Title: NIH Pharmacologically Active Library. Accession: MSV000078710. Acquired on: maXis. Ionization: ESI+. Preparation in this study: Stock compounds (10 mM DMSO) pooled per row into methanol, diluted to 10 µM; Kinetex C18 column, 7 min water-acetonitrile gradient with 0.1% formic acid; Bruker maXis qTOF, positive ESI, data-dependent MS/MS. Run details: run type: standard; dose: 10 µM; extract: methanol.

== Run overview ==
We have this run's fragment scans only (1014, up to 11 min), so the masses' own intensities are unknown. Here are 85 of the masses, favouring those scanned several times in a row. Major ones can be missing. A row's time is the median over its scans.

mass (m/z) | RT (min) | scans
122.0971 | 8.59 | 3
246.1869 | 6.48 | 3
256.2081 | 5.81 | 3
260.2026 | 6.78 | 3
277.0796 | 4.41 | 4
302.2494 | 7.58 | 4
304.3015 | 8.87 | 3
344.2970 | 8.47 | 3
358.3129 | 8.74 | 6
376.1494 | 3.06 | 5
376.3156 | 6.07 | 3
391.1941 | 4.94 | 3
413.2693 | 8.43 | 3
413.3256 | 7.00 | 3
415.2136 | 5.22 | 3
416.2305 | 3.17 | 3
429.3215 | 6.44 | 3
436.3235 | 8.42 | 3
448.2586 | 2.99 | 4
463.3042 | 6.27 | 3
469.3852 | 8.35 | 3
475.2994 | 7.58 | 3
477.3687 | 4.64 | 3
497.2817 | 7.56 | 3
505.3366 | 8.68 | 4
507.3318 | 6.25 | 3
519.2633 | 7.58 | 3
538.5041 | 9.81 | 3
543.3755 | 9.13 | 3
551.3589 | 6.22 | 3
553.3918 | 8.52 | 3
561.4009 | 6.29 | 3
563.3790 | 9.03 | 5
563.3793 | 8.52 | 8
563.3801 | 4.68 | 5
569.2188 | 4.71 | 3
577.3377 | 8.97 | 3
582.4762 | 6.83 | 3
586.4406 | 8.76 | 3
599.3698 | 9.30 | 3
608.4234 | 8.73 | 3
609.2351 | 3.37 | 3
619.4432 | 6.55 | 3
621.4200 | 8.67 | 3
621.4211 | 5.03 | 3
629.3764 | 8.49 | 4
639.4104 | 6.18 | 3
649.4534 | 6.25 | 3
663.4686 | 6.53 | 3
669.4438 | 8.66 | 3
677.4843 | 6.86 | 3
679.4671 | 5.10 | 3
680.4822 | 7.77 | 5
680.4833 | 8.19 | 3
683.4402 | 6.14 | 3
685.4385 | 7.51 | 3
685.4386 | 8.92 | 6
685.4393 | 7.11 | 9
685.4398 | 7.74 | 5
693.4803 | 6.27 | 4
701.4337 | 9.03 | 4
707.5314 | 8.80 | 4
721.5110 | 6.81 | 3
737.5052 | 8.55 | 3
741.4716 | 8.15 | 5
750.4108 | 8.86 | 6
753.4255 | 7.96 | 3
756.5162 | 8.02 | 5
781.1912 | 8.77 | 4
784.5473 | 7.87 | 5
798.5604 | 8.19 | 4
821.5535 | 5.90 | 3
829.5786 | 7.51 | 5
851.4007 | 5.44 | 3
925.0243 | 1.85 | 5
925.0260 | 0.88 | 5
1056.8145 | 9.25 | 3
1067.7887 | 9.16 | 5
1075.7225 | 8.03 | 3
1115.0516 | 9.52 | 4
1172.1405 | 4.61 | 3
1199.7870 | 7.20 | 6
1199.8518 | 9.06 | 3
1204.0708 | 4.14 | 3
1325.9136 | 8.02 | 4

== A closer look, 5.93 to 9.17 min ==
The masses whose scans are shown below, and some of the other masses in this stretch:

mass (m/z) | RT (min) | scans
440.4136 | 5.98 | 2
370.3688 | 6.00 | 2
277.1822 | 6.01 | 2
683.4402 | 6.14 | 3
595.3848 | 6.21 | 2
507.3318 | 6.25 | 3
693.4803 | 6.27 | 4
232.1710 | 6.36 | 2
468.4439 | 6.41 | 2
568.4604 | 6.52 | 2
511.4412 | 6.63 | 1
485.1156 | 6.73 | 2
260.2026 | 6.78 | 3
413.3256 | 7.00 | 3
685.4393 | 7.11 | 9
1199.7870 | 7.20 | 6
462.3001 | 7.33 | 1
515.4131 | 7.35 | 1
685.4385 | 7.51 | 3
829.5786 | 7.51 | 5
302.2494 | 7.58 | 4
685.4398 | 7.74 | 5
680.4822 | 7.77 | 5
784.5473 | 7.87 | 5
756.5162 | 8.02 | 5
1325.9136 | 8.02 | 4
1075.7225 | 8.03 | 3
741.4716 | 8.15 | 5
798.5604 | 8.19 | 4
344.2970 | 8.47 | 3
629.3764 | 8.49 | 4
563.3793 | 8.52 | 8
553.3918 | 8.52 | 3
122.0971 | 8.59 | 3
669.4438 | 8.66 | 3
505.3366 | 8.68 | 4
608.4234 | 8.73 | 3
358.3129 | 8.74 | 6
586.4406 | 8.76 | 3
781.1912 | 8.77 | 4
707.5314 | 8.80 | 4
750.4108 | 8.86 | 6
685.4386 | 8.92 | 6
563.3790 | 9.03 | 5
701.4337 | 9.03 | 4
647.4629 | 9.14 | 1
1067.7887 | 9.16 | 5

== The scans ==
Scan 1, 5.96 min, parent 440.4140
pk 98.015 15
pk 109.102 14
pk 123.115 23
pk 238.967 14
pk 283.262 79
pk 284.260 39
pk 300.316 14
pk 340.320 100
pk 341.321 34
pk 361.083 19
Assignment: Ion C27H54NO3+, likely [M+H]+ of C27H53NO3; structure open. Class: Fatty Acyls. This scan alone may not settle the call.
Peak assignments:
- m/z 340.320 C21H42NO2+ loss of C6H12O
- m/z 284.260 C17H34NO2+ loss of C10H20O
- m/z 283.262 C18H35O2+ loss of C9H19NO
- m/z 123.115 C9H15+
- m/z 109.102 C8H13+
Candidates for C27H53NO3 [M+H]+, with the chance of each:
- CCCCCCCCCCCCCCCC(=O)OCCN1C(C)(C)CC(O)CC1(C)C (in silico) (0.19)
- none of these (0.81)

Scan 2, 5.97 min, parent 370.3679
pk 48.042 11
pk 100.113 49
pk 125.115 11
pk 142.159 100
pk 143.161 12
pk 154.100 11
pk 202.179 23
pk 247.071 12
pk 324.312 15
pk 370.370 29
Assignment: Best ion formula, uncertain: C23H48NO2+.
Peak assignments:
- m/z 370.370 C23H48NO2+ precursor
- m/z 202.179 C11H24NO2+ loss of C12H24
- m/z 142.159 C9H20N+
- m/z 100.113 C6H14N+

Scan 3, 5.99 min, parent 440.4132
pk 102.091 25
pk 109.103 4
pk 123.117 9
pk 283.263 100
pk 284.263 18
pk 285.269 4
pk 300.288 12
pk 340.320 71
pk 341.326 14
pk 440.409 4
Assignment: Ion C27H54NO3+, likely [M+H]+ of C27H53NO3; structure open. Class: Fatty Acyls.
Peak assignments:
- m/z 440.409 C27H54NO3+ precursor
- m/z 340.320 C21H42NO2+ loss of C6H12O
- m/z 300.288 C18H38NO2+ loss of C9H16O
- m/z 283.263 C18H35O2+ loss of C9H19NO
- m/z 123.117 C9H15+
- m/z 109.103 C8H13+
- m/z 102.091 C5H12NO+
Candidates for C27H53NO3 [M+H]+, with the chance of each:
- CCCCCCCCCCCCCCCC(=O)OCCN1C(C)(C)CC(O)CC1(C)C (in silico) (0.21)
- none of these (0.79)

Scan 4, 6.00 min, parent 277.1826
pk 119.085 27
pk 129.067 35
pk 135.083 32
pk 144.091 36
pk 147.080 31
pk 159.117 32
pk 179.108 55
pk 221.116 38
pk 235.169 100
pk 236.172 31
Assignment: Best ion formula, uncertain: C17H25O3+. Much of the strong signal is not assigned to this ion.

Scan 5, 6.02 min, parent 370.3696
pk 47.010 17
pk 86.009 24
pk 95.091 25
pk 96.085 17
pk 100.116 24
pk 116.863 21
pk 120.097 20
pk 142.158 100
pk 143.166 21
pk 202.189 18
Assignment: Best ion formula, uncertain: C23H48NO2+. This scan alone may not settle the call. Much of the strong signal is not assigned to this ion.

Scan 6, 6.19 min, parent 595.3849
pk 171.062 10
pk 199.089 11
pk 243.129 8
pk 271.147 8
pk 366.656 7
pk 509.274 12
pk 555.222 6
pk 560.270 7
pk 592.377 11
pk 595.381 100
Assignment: Best ion formula, uncertain: C33H55O9+. This scan alone may not settle the call.

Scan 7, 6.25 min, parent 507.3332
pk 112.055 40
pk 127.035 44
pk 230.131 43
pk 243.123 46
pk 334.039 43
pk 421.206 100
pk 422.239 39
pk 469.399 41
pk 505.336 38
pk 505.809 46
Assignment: Best ion formula, uncertain: C29H47O7+. This scan alone may not settle the call.

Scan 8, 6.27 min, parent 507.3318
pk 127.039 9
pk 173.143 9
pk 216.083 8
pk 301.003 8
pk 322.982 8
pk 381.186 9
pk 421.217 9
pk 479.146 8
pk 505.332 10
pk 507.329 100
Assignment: Best ion formula, uncertain: C29H47O7+. This scan alone may not settle the call.

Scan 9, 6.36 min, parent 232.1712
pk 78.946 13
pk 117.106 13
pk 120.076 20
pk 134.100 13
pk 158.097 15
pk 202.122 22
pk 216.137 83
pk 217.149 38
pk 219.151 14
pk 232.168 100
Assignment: Best ion formula, uncertain: C15H22NO+. This scan alone may not settle the call. Much of the strong signal is not assigned to this ion.

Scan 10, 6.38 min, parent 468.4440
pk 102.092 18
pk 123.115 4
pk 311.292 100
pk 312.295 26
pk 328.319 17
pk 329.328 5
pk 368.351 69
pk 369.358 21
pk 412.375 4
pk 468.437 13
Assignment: [M+H]+ of C29H57NO3; a weak lead is CCCCCCCCCCCCCCCCCC(=O)OCCN1C(C)(C)CC(O)CC1(C)C or something close to it. Class: Fatty Acyls.
Peak assignments:
- m/z 412.375 C25H50NO3+ loss of C4H8
- m/z 368.351 C23H46NO2+ loss of C6H12O
- m/z 328.319 C20H42NO2+ loss of C9H16O
- m/z 311.292 C20H39O2+ loss of C9H19NO
- m/z 123.115 C9H15+
- m/z 102.092 C5H12NO+

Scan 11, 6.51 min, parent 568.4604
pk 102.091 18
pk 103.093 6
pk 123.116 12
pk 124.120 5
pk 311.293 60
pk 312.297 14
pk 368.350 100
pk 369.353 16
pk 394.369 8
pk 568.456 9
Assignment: Ion C33H62NO6+, likely [M+H]+ of C33H61NO6; structure open.
Peak assignments:
- m/z 568.456 C33H62NO6+ precursor
- m/z 394.369 C25H48NO2+ loss of C8H14O4
- m/z 368.350 C23H46NO2+
- m/z 311.293 C20H39O2+
- m/z 123.116 C9H15+
- m/z 102.091 C5H12NO+
Candidates for C33H61NO6 [M+H]+, with the chance of each:
- CCCCCCCCCCCCCCCCCC(=O)OCCN1C(C)(C)CC(OC(=O)CCC(=O)O)CC1(C)C (in silico) (0.22)
- none of these (0.78)

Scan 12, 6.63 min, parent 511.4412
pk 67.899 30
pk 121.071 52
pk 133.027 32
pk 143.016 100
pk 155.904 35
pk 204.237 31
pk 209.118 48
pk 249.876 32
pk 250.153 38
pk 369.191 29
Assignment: The ion is C32H55N4O+. This scan alone may not settle the call. Much of the strong signal is not assigned to this ion.

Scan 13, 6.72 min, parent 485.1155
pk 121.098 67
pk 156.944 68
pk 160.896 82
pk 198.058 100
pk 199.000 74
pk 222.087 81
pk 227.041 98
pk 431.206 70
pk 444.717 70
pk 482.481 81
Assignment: Best ion formula, uncertain: C23H21F3N2NaO3S+. This ion alone may not settle the call. Much of the strong signal is not assigned to this ion.

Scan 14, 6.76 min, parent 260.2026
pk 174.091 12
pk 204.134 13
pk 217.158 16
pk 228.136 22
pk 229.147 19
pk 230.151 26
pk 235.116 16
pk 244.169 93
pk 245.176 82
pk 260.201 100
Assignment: Ion C17H26NO+, likely [M+H]+ of C17H25NO; structure open.
Peak assignments:
- m/z 260.201 C17H26NO+ precursor
- m/z 244.169 C16H22NO+ loss of CH4
- m/z 230.151 C15H20NO+ loss of C2H6
- m/z 217.158 C15H21O+ loss of C2H5N
- m/z 174.091 C11H12NO+ loss of C6H14

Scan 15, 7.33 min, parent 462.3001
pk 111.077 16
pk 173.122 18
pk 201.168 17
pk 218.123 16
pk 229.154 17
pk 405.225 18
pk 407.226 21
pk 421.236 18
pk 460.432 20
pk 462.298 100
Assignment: Best ion formula, uncertain: C28H41NNaO3+. This ion alone may not settle the call.

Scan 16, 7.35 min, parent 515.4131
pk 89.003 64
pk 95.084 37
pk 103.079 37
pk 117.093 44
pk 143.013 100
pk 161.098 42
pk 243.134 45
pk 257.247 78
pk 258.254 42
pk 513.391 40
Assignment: Best ion formula, uncertain: C30H59O4S+. This scan alone may not settle the call.

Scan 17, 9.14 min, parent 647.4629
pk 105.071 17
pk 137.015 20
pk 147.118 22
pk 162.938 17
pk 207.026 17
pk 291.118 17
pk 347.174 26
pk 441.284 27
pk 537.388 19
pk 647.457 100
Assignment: The ion is C42H64O3P+. This scan alone may not settle the call.

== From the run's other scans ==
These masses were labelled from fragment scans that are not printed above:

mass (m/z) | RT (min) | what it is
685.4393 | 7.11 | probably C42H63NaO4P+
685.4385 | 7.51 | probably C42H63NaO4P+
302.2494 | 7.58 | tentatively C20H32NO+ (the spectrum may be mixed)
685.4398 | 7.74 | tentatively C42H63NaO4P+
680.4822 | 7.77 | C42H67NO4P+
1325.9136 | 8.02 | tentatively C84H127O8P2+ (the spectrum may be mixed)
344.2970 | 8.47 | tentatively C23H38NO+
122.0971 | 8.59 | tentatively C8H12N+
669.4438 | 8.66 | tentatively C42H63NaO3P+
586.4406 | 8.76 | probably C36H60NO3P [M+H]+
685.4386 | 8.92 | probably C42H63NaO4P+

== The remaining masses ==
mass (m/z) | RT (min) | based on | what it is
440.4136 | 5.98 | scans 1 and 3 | probably C27H53NO3 [M+H]+
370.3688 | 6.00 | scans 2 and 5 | tentatively C23H48NO2+
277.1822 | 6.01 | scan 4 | tentatively C17H25O3+ (the spectrum may be mixed)
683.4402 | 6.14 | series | likely a PEG-type polymer or detergent, in a series 44.026 Da apart in neutral mass
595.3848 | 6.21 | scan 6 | tentatively C33H55O9+, in a PEG-type series, so probably a contaminant
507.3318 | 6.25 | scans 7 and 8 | tentatively C29H47O7+, in a PEG-type series, so probably a contaminant
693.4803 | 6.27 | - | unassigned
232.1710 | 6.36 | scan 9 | tentatively C15H22NO+ (the spectrum may be mixed)
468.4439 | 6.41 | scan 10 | tentatively CCCCCCCCCCCCCCCCCC(=O)OCCN1C(C)(C)CC(O)CC1(C)C or an isomer, C29H57NO3 [M+H]+, usually a lab contaminant
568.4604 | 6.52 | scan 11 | probably C33H61NO6 [M+H]+
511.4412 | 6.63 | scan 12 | probably C32H55N4O+ (the spectrum may be mixed)
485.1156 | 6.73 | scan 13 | tentatively C23H21F3N2NaO3S+ (the spectrum may be mixed)
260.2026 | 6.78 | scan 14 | probably C17H25NO [M+H]+
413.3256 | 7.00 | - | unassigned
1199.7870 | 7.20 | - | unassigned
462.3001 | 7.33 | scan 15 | tentatively C28H41NNaO3+
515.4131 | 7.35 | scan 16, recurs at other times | tentatively C30H59O4S+ (perhaps background, or a peak's tail)
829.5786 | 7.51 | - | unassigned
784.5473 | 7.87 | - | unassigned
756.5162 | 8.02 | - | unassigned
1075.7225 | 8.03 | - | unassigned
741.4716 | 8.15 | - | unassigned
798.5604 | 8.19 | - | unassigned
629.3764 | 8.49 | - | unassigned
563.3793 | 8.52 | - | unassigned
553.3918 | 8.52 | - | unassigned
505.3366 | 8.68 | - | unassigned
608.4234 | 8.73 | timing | probably [M+Na]+ of the molecule that gives 586.4406 (C36H60NO3P)
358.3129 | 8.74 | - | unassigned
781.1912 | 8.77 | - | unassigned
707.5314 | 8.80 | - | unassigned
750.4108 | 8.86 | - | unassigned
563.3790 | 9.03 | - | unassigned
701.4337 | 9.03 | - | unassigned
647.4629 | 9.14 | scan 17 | probably C42H64O3P+
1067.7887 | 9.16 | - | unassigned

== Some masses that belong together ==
- At 8.76 min, 2 masses probably come from one molecule, C36H60NO3P: 586.4406 [M+H]+ and 608.4234 [M+Na]+.